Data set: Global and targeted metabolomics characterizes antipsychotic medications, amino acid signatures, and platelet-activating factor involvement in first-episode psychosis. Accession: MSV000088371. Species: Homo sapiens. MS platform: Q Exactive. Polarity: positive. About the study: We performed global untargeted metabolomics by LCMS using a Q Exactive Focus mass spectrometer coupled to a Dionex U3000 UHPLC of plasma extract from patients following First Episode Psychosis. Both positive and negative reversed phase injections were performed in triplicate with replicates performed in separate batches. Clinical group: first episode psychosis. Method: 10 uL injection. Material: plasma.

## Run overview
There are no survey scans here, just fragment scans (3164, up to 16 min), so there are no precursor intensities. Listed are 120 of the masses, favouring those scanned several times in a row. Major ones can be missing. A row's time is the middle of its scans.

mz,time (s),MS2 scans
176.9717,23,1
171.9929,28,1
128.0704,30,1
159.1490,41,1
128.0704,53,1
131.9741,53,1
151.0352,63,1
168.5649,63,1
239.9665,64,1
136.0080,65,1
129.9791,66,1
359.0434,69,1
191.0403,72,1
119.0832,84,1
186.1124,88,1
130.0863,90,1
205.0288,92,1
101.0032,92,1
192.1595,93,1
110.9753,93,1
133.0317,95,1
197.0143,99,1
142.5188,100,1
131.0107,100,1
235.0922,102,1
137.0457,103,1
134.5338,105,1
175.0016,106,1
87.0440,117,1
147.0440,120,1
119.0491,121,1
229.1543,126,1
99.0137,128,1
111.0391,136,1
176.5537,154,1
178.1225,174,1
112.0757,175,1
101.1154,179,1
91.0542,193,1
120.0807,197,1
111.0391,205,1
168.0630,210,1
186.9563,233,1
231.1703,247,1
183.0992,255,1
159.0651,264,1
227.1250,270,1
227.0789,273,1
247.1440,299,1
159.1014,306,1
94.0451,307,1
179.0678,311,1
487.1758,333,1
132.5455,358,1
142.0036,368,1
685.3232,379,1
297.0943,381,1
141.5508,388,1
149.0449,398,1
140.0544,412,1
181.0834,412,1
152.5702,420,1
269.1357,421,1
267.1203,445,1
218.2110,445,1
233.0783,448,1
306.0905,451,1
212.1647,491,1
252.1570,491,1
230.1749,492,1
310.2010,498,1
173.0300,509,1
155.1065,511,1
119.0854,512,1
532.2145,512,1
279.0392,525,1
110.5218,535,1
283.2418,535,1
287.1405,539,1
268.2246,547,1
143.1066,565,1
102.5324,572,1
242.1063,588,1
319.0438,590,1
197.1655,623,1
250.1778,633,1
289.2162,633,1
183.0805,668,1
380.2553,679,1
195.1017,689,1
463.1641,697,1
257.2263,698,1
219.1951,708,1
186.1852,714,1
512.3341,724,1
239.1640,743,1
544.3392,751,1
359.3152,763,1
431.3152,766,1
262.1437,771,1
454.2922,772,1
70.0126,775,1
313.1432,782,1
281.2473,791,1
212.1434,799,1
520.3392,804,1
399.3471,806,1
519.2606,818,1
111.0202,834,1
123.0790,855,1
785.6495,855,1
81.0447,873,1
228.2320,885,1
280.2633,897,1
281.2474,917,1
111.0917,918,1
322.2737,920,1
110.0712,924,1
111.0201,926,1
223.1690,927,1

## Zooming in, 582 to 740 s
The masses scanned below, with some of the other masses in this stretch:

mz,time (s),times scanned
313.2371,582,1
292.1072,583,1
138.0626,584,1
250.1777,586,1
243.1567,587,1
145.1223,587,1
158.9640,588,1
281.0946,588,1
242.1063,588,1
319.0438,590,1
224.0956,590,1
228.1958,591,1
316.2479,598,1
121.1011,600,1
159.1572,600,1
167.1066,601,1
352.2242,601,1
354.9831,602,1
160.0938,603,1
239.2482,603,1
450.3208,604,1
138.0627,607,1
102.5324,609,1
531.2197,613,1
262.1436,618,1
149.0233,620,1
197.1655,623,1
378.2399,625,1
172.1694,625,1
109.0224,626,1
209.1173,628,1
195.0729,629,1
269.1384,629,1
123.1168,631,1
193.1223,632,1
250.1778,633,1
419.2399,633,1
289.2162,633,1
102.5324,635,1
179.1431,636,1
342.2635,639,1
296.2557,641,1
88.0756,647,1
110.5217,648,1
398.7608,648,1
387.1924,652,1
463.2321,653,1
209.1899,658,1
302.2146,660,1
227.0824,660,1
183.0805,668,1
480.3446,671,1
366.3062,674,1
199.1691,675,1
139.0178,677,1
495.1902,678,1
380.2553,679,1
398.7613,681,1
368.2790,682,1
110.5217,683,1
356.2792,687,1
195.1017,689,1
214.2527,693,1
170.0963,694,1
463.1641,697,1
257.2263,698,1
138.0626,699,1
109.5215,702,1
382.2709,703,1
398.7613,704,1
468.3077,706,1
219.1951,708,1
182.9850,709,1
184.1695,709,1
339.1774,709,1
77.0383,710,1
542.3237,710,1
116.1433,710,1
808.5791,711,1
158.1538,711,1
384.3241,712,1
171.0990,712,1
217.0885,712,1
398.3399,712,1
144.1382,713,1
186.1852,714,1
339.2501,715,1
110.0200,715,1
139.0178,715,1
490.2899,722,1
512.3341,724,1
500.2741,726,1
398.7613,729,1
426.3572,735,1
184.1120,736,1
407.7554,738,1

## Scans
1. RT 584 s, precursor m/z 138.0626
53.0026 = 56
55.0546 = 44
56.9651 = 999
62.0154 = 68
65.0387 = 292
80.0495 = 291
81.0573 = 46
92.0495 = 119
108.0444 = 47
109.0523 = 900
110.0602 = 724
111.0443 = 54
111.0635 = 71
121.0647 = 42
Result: Unknown.

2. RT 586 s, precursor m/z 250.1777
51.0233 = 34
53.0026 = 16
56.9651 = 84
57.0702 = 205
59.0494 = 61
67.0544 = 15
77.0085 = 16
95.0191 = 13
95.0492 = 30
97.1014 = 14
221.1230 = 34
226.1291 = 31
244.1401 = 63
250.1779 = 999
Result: Composition C13H25NNaO2+; not identified further. Another ion of the same compound would help confirm this. Estimated probability 0.93.
Peak assignments:
- 250.1779 = precursor
- 97.1014 = C7H13+
- 95.0492 = C6H7O+
- 67.0544 = C5H7+
- 59.0494 = C3H7O+
- 57.0702 = C4H9+
- 53.0026 = C3HO+
- 51.0233 = C4H3+

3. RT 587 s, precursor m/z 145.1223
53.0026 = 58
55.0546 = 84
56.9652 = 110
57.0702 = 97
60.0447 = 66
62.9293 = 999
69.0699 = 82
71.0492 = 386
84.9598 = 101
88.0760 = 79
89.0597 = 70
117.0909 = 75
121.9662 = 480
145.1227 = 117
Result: C8H17O2+; most likely C8H16O2 as [M+H]+. No structure assigned. Some main peaks are unassigned, so the spectrum may be mixed.

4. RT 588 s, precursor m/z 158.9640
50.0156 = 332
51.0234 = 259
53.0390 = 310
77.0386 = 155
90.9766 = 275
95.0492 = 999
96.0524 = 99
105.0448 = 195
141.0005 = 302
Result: No confident match or formula.

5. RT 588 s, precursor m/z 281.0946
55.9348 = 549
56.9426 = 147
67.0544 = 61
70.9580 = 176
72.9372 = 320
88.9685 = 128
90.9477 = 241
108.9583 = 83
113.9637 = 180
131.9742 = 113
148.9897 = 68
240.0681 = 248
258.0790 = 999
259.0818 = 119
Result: Reads as iron adduct ion (FeC12H21N2O2+). Estimated probability 0.77.

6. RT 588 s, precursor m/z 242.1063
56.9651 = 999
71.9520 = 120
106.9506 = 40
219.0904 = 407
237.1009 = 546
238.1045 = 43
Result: Reads as metal adduct ion. Estimated probability 0.60.

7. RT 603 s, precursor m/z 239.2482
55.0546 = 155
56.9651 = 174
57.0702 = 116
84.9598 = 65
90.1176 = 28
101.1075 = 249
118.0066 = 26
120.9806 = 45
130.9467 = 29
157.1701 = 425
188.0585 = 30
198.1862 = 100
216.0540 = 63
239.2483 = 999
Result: C15H31N2+; most likely C15H30N2 as [M+H]+. No structure assigned. Estimated probability 0.81. Class: Organonitrogen compounds. A better scan would help confirm this.
Peak assignments:
- 239.2483 = precursor
- 157.1701 = C9H21N2+ (C6H10 lost)
- 101.1075 = C5H13N2+
- 57.0702 = C4H9+
- 55.0546 = C4H7+
Structure candidates for C15H30N2 [M+H]+, most likely first:
- CCCCN(C=NC1CCCCC1)CCCC (in silico), p=0.16
- none of these, p=0.84

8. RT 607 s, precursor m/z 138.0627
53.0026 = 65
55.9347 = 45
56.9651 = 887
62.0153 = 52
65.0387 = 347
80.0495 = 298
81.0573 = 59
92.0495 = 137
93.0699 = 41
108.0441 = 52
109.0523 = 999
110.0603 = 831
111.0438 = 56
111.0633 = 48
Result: No annotation.

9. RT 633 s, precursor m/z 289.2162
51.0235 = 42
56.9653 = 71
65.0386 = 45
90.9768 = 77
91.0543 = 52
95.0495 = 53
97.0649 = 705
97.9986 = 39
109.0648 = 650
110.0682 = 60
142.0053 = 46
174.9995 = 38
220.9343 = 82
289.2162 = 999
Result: [M+H]+ of C19H28O2, probably Testosterone, CC12CCC(=O)C=C1CCC1C2CCC2(C)C(O)CCC12. Estimated probability 0.71.
Peak assignments:
- 289.2162 = precursor
- 109.0648 = C7H9O+
- 97.0649 = C6H9O+
- 95.0495 = C6H7O+
- 91.0543 = C7H7+
- 65.0386 = C5H5+
- 51.0235 = C4H3+
Structure candidates for C19H28O2 [M+H]+, most likely first:
- Testosterone, CC12CCC(=O)C=C1CCC1C2CCC2(C)C(O)CCC12, p=0.71
- CC12CCC(=O)C=C1CCC1C3CCCC3(CO)CCC12, p=0.04
- Benorterone, CC12CCC(=O)C=C1CC1C2CCC2(C)C1CCC2(C)O, p=0.03
- none of these, p=0.22

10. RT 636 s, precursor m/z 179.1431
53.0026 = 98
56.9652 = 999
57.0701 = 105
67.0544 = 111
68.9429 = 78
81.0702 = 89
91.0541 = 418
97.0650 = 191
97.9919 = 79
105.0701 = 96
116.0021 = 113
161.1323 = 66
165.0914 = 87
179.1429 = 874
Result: C12H19O+; most likely C12H18O as [M+H]+. No structure assigned.

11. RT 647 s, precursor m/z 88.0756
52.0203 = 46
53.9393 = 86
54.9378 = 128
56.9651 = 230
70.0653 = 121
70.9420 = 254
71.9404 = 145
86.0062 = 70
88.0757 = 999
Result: C4H10NO+; most likely C4H9NO as [M+H]+. No structure assigned.

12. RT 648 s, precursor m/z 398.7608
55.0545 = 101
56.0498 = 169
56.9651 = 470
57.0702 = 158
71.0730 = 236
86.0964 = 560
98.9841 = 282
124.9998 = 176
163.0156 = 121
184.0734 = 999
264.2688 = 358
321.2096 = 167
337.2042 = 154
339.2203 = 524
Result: Low-mass fragments fit 86.0964 C5H12N+, 57.0702 C4H9+, 56.0498 C3H6N+, 55.0545 C4H7+.

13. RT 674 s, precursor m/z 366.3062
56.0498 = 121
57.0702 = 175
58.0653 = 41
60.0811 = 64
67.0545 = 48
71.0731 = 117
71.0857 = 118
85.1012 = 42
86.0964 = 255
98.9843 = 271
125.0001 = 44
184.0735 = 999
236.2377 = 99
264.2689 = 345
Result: Low-mass fragments fit 86.0964 C5H12N+, 71.0857 C5H11+, 60.0811 C3H10N+, 57.0702 C4H9+, 56.0498 C3H6N+.

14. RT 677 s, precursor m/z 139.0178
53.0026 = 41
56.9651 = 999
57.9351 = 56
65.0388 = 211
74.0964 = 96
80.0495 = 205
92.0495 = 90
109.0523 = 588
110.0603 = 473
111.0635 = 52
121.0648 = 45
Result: Low-mass fragments fit 92.0495 C6H6N+, 65.0388 C5H5+.

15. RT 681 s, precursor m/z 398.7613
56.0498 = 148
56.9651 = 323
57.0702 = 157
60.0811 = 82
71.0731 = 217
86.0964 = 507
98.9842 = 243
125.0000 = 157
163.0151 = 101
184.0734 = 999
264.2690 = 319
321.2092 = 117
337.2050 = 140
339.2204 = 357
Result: Low-mass fragments fit 86.0964 C5H12N+, 60.0811 C3H10N+, 57.0702 C4H9+, 56.0498 C3H6N+.

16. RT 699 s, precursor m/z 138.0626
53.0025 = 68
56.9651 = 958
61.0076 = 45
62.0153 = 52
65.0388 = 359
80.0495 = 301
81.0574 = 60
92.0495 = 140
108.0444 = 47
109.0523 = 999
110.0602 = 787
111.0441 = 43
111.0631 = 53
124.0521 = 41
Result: Not annotated.

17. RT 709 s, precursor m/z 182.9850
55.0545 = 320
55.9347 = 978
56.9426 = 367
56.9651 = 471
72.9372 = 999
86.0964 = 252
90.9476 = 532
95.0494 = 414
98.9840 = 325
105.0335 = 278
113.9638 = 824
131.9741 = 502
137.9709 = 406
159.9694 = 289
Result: Reads as inorganic or metal-containing ion. Estimated probability 0.80.

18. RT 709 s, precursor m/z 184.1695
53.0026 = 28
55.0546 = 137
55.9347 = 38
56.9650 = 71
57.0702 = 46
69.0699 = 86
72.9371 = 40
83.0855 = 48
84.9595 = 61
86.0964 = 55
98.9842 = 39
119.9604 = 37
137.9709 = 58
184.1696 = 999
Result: Composition C11H22NO+; not identified further.

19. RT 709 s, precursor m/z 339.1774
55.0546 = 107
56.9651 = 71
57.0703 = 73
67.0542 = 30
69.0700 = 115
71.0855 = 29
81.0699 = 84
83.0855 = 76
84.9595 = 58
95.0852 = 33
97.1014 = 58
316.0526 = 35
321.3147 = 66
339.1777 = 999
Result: Best ion formula, uncertain: C16H28NaO6+. This spectrum alone may not be enough to confirm it. Estimated probability 0.72.
Peak assignments:
- 339.1777 = precursor
- 97.1014 = C7H13+
- 95.0852 = C7H11+
- 83.0855 = C6H11+
- 81.0699 = C6H9+
- 71.0855 = C5H11+
- 69.0700 = C5H9+
- 67.0542 = C5H7+
- 57.0703 = C4H9+
- 55.0546 = C4H7+

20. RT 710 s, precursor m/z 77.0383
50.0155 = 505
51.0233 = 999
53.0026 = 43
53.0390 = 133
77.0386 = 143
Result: Best ion formula, uncertain: C6H5+. Estimated probability 0.67.
Peak assignments:
- 77.0386 = precursor
- 51.0233 = C4H3+ (C2H2 lost)
- 50.0155 = C4H2+•

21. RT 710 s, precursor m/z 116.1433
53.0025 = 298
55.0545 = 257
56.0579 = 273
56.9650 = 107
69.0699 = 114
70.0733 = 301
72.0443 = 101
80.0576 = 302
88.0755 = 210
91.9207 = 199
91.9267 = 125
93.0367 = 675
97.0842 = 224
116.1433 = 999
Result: No confident match or formula.

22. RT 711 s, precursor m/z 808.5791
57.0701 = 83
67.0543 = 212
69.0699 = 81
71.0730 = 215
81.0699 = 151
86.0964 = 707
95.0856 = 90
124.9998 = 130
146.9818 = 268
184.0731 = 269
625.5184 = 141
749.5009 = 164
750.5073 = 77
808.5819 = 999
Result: C44H84NNaO8P+; most likely C44H84NO8P as [M+Na]+. No structure assigned. Estimated probability 0.74. Class: Glycerophospholipids.
Peak assignments:
- 808.5819 = precursor
- 750.5073 = C40H74NNaO8P+ (C4H10 lost)
- 146.9818 = C2H5NaO4P+
- 95.0856 = C7H11+
- 86.0964 = C5H12N+
- 81.0699 = C6H9+
- 69.0699 = C5H9+
- 67.0543 = C5H7+
- 57.0701 = C4H9+

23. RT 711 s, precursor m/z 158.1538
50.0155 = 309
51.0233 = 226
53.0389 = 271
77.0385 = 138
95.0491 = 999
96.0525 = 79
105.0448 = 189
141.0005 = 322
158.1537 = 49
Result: Unknown.

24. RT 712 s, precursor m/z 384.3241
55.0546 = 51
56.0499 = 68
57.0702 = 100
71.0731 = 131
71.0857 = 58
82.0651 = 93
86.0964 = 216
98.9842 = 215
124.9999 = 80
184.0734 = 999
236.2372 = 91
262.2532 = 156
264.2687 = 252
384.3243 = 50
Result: Low-mass fragments fit 86.0964 C5H12N+, 82.0651 C5H8N+, 71.0857 C5H11+, 57.0702 C4H9+, 56.0499 C3H6N+, 55.0546 C4H7+.

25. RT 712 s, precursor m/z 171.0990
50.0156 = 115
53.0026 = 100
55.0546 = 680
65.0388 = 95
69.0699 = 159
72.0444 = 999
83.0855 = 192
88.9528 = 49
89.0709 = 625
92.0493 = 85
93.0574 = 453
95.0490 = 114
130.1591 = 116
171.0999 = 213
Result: Best ion formula, uncertain: C12H12N+. What was isolated is the M+1 isotope of that ion.

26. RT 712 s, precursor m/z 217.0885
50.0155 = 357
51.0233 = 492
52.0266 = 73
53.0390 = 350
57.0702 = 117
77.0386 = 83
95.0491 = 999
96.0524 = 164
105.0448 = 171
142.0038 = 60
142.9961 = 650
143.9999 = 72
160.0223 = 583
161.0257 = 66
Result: Low-mass fragments fit 57.0702 C4H9+, 53.0390 C4H5+, 51.0233 C4H3+.

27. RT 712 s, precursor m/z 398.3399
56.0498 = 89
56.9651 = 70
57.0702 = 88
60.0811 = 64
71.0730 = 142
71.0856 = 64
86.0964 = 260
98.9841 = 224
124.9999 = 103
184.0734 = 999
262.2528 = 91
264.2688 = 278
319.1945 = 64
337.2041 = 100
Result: Low-mass fragments fit 86.0964 C5H12N+, 71.0856 C5H11+, 60.0811 C3H10N+, 57.0702 C4H9+, 56.0498 C3H6N+.

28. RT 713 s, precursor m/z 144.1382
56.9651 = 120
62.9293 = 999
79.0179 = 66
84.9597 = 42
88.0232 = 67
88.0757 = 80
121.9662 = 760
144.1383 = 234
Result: Composition C8H18NO+; not identified further. Some main peaks are unassigned, so the spectrum may be mixed.

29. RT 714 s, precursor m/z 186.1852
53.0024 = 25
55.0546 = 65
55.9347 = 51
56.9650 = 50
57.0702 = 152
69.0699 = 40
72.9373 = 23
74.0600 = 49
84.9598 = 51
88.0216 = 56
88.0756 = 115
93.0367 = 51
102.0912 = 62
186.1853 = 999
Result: C11H24NO+; most likely C11H23NO as [M+H]+. No structure assigned. Estimated probability 0.90.
Peak assignments:
- 186.1853 = precursor
- 102.0912 = C5H12NO+ (C6H12 lost)
- 88.0756 = C4H10NO+ (C7H14 lost)
- 74.0600 = C3H8NO+
- 69.0699 = C5H9+
- 57.0702 = C4H9+
- 55.0546 = C4H7+
Structure candidates for C11H23NO [M+H]+, most likely first:
- undecanamide, CCCCCCCCCCC(N)=O, p=0.27
- none of these, p=0.73

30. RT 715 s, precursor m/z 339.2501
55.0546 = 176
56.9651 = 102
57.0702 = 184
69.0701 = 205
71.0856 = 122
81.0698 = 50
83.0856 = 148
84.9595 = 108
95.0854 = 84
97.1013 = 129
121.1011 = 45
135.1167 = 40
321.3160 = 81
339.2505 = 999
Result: Best ion formula, uncertain: C18H36NaO4+. Estimated probability 0.59.
Peak assignments:
- 339.2505 = precursor
- 135.1167 = C10H15+
- 121.1011 = C9H13+
- 97.1013 = C7H13+
- 95.0854 = C7H11+
- 83.0856 = C6H11+
- 81.0698 = C6H9+
- 71.0856 = C5H11+
- 69.0701 = C5H9+
- 57.0702 = C4H9+
- 55.0546 = C4H7+

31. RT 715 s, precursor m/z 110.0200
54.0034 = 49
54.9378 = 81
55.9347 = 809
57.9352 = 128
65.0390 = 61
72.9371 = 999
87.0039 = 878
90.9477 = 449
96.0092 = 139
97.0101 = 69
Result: Reads as inorganic or metal-containing ion. Estimated probability 0.80.

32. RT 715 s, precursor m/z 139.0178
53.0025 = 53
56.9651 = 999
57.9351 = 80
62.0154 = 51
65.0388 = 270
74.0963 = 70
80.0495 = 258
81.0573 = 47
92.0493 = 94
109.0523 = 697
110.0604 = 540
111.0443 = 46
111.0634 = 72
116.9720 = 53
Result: Low-mass fragments fit 92.0493 C6H6N+, 65.0388 C5H5+.

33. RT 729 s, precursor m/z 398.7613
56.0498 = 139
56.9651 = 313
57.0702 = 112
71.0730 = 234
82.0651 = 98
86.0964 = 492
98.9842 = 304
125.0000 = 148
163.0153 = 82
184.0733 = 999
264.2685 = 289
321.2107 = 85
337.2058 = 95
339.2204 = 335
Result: Low-mass fragments fit 86.0964 C5H12N+, 82.0651 C5H8N+, 57.0702 C4H9+, 56.0498 C3H6N+.

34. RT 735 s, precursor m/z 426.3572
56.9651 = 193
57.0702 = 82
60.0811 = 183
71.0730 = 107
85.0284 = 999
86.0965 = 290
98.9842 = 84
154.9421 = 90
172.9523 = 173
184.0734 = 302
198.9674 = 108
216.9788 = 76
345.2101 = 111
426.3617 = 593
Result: Low-mass fragments fit 86.0965 C5H12N+, 85.0284 C4H5O2+, 60.0811 C3H10N+, 57.0702 C4H9+. Possible markers: 85.0284 (the acylcarnitine marker).

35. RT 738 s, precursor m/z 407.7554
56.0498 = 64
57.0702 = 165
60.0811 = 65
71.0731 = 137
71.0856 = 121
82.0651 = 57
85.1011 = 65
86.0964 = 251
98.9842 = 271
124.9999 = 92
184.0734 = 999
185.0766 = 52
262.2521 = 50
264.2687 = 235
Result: Low-mass fragments fit 86.0964 C5H12N+, 85.1011 C6H13+, 82.0651 C5H8N+, 71.0856 C5H11+, 60.0811 C3H10N+, 57.0702 C4H9+, 56.0498 C3H6N+.

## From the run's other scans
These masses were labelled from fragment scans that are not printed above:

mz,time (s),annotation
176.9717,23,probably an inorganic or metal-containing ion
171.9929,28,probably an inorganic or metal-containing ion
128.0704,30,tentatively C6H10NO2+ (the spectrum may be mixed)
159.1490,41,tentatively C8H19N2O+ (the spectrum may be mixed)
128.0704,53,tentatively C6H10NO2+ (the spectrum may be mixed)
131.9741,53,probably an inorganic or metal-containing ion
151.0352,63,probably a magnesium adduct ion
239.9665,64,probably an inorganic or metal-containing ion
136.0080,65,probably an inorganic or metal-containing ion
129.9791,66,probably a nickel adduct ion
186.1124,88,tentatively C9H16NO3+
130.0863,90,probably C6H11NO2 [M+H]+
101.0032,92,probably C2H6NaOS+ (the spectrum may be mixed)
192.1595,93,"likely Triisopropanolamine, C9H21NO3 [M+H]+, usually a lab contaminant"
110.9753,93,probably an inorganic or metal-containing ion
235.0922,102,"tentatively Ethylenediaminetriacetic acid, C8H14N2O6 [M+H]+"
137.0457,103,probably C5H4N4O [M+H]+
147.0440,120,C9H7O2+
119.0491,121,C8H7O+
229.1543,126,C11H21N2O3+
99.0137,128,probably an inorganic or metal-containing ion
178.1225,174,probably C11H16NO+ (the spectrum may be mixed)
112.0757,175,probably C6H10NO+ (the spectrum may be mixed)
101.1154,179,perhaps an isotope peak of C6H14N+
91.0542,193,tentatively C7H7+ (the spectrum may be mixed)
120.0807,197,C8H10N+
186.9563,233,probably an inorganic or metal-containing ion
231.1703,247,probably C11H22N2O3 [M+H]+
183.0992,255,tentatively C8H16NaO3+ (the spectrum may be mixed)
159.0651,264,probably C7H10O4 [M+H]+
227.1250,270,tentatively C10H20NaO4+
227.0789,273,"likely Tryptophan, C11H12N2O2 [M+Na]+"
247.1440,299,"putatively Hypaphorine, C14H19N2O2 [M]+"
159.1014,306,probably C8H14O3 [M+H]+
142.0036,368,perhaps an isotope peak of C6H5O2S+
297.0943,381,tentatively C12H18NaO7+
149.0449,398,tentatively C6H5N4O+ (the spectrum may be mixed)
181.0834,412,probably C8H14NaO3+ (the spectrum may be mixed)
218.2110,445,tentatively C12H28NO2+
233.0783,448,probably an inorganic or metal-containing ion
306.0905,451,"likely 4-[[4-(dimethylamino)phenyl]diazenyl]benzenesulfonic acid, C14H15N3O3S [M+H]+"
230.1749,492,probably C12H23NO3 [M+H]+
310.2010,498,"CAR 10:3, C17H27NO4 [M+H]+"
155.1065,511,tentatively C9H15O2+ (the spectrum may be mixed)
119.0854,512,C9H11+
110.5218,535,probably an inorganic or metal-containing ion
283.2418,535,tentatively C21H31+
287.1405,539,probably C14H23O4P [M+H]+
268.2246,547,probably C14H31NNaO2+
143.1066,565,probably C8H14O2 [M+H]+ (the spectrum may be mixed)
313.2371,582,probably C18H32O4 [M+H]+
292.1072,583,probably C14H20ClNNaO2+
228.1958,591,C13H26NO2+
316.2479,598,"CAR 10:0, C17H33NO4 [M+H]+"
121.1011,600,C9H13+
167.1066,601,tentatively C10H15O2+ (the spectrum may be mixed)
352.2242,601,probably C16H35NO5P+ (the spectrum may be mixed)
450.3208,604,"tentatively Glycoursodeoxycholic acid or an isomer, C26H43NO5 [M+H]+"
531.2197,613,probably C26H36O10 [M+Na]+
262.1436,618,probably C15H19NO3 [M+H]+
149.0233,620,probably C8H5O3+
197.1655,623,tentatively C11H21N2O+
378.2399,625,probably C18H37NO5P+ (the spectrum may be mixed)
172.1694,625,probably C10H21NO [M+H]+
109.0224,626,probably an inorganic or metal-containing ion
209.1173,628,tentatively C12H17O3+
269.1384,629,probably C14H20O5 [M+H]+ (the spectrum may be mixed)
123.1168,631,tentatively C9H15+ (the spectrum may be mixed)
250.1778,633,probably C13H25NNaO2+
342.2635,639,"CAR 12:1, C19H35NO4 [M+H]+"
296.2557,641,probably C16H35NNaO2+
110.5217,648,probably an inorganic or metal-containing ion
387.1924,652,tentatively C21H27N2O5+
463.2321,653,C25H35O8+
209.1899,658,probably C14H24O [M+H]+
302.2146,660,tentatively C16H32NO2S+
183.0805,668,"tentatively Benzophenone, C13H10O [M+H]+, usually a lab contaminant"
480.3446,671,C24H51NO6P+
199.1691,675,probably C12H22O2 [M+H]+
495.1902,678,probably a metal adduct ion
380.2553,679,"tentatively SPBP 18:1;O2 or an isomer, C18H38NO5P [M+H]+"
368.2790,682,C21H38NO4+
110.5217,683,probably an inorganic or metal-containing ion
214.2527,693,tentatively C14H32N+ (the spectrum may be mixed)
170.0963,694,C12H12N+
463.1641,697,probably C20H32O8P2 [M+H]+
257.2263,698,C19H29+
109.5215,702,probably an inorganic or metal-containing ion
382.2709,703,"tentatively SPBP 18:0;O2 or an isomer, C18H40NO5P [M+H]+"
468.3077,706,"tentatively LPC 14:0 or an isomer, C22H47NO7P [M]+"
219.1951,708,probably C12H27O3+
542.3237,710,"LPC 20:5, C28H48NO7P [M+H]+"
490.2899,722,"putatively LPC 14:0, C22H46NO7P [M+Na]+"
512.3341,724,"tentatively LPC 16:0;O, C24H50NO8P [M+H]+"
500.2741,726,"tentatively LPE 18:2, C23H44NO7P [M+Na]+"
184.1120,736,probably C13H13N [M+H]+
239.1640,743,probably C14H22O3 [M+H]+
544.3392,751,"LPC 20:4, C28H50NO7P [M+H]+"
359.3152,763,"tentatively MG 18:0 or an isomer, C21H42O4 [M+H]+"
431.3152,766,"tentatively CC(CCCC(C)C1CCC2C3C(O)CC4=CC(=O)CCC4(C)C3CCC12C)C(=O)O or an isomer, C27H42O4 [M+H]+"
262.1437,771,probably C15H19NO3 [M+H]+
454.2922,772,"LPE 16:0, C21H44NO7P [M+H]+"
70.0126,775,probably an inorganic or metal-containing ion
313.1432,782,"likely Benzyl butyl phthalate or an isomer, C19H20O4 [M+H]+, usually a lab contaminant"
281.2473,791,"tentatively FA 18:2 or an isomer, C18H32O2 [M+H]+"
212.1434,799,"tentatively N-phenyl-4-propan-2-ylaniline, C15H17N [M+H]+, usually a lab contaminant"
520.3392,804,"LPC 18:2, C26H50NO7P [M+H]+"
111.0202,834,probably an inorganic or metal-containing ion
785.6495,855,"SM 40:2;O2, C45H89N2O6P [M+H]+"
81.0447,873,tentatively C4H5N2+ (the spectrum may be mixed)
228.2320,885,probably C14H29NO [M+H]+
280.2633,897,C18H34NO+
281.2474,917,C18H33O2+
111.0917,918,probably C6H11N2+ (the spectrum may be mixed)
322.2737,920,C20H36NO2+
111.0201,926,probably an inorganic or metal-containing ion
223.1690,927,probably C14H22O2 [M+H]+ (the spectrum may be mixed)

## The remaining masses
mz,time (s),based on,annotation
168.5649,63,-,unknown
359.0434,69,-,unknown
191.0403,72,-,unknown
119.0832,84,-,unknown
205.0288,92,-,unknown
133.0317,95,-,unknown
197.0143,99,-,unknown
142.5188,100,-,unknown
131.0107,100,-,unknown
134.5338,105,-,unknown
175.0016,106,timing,probably [M+K]+ of the molecule that gives 137.0457 (C5H4N4O)
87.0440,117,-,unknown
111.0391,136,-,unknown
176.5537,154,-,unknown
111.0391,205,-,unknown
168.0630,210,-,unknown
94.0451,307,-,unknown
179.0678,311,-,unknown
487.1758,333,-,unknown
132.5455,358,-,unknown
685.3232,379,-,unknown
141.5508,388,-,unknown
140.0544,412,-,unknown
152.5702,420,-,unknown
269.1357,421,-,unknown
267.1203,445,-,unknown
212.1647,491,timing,probably [M+H-H2O]+ of the molecule that gives 230.1749 (C12H23NO3)
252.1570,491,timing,probably [M+Na]+ of the molecule that gives 230.1749 (C12H23NO3)
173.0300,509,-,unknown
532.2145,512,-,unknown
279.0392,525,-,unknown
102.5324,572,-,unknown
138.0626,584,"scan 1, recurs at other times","unknown (perhaps background, or a peak's tail)"
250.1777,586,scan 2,probably C13H25NNaO2+
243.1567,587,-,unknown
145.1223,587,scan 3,probably C8H16O2 [M+H]+ (the spectrum may be mixed)
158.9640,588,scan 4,unknown
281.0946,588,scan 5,probably an iron adduct ion
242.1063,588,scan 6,probably a metal adduct ion
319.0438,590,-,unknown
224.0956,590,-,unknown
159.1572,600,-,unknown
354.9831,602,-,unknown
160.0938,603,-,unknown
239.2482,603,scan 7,probably C15H30N2 [M+H]+
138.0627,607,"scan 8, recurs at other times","unknown (perhaps background, or a peak's tail)"
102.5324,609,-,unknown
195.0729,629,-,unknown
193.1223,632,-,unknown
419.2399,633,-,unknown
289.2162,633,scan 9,"likely Testosterone, C19H28O2 [M+H]+"
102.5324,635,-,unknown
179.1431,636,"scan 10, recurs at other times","probably C12H18O [M+H]+ (perhaps background, or a peak's tail)"
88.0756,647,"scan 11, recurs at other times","probably C4H9NO [M+H]+ (perhaps background, or a peak's tail)"
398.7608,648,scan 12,unknown
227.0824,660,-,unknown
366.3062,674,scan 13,unknown
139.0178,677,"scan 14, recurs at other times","unknown (perhaps background, or a peak's tail)"
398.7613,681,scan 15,unknown
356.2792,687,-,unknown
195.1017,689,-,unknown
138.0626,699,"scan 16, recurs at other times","unknown (perhaps background, or a peak's tail)"
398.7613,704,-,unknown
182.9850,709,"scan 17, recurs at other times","probably an inorganic or metal-containing ion (perhaps background, or a peak's tail)"
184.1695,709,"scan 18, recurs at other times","probably C11H22NO+ (perhaps background, or a peak's tail)"
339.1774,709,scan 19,tentatively C16H28NaO6+
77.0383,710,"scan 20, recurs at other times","tentatively C6H5+ (perhaps background, or a peak's tail)"
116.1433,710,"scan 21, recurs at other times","unknown (perhaps background, or a peak's tail)"
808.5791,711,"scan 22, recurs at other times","probably C44H84NO8P [M+Na]+ (perhaps background, or a peak's tail)"
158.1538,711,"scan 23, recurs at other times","unknown (perhaps background, or a peak's tail)"
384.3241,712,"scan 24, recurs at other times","unknown (perhaps background, or a peak's tail)"
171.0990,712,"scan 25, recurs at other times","perhaps an isotope peak of C12H12N+ (perhaps background, or a peak's tail)"
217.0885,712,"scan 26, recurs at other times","unknown (perhaps background, or a peak's tail)"
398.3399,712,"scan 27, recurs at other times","unknown (perhaps background, or a peak's tail)"
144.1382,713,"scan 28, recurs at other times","probably C8H18NO+ (the spectrum may be mixed) (perhaps background, or a peak's tail)"
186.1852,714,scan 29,probably C11H23NO [M+H]+
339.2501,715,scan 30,tentatively C18H36NaO4+
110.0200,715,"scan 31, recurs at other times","probably an inorganic or metal-containing ion (perhaps background, or a peak's tail)"
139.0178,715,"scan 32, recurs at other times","unknown (perhaps background, or a peak's tail)"
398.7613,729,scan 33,unknown
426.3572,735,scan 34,unknown
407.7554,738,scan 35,unknown
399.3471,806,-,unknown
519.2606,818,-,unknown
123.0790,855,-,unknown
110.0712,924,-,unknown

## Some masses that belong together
- At 103 s, 2 masses probably come from one molecule, C5H4N4O: 137.0457 [M+H]+ and 175.0016 [M+K]+.
- At 492 s, 3 masses probably come from one molecule, C12H23NO3: 230.1749 [M+H]+, 252.1570 [M+Na]+ and 212.1647 [M+H-H2O]+.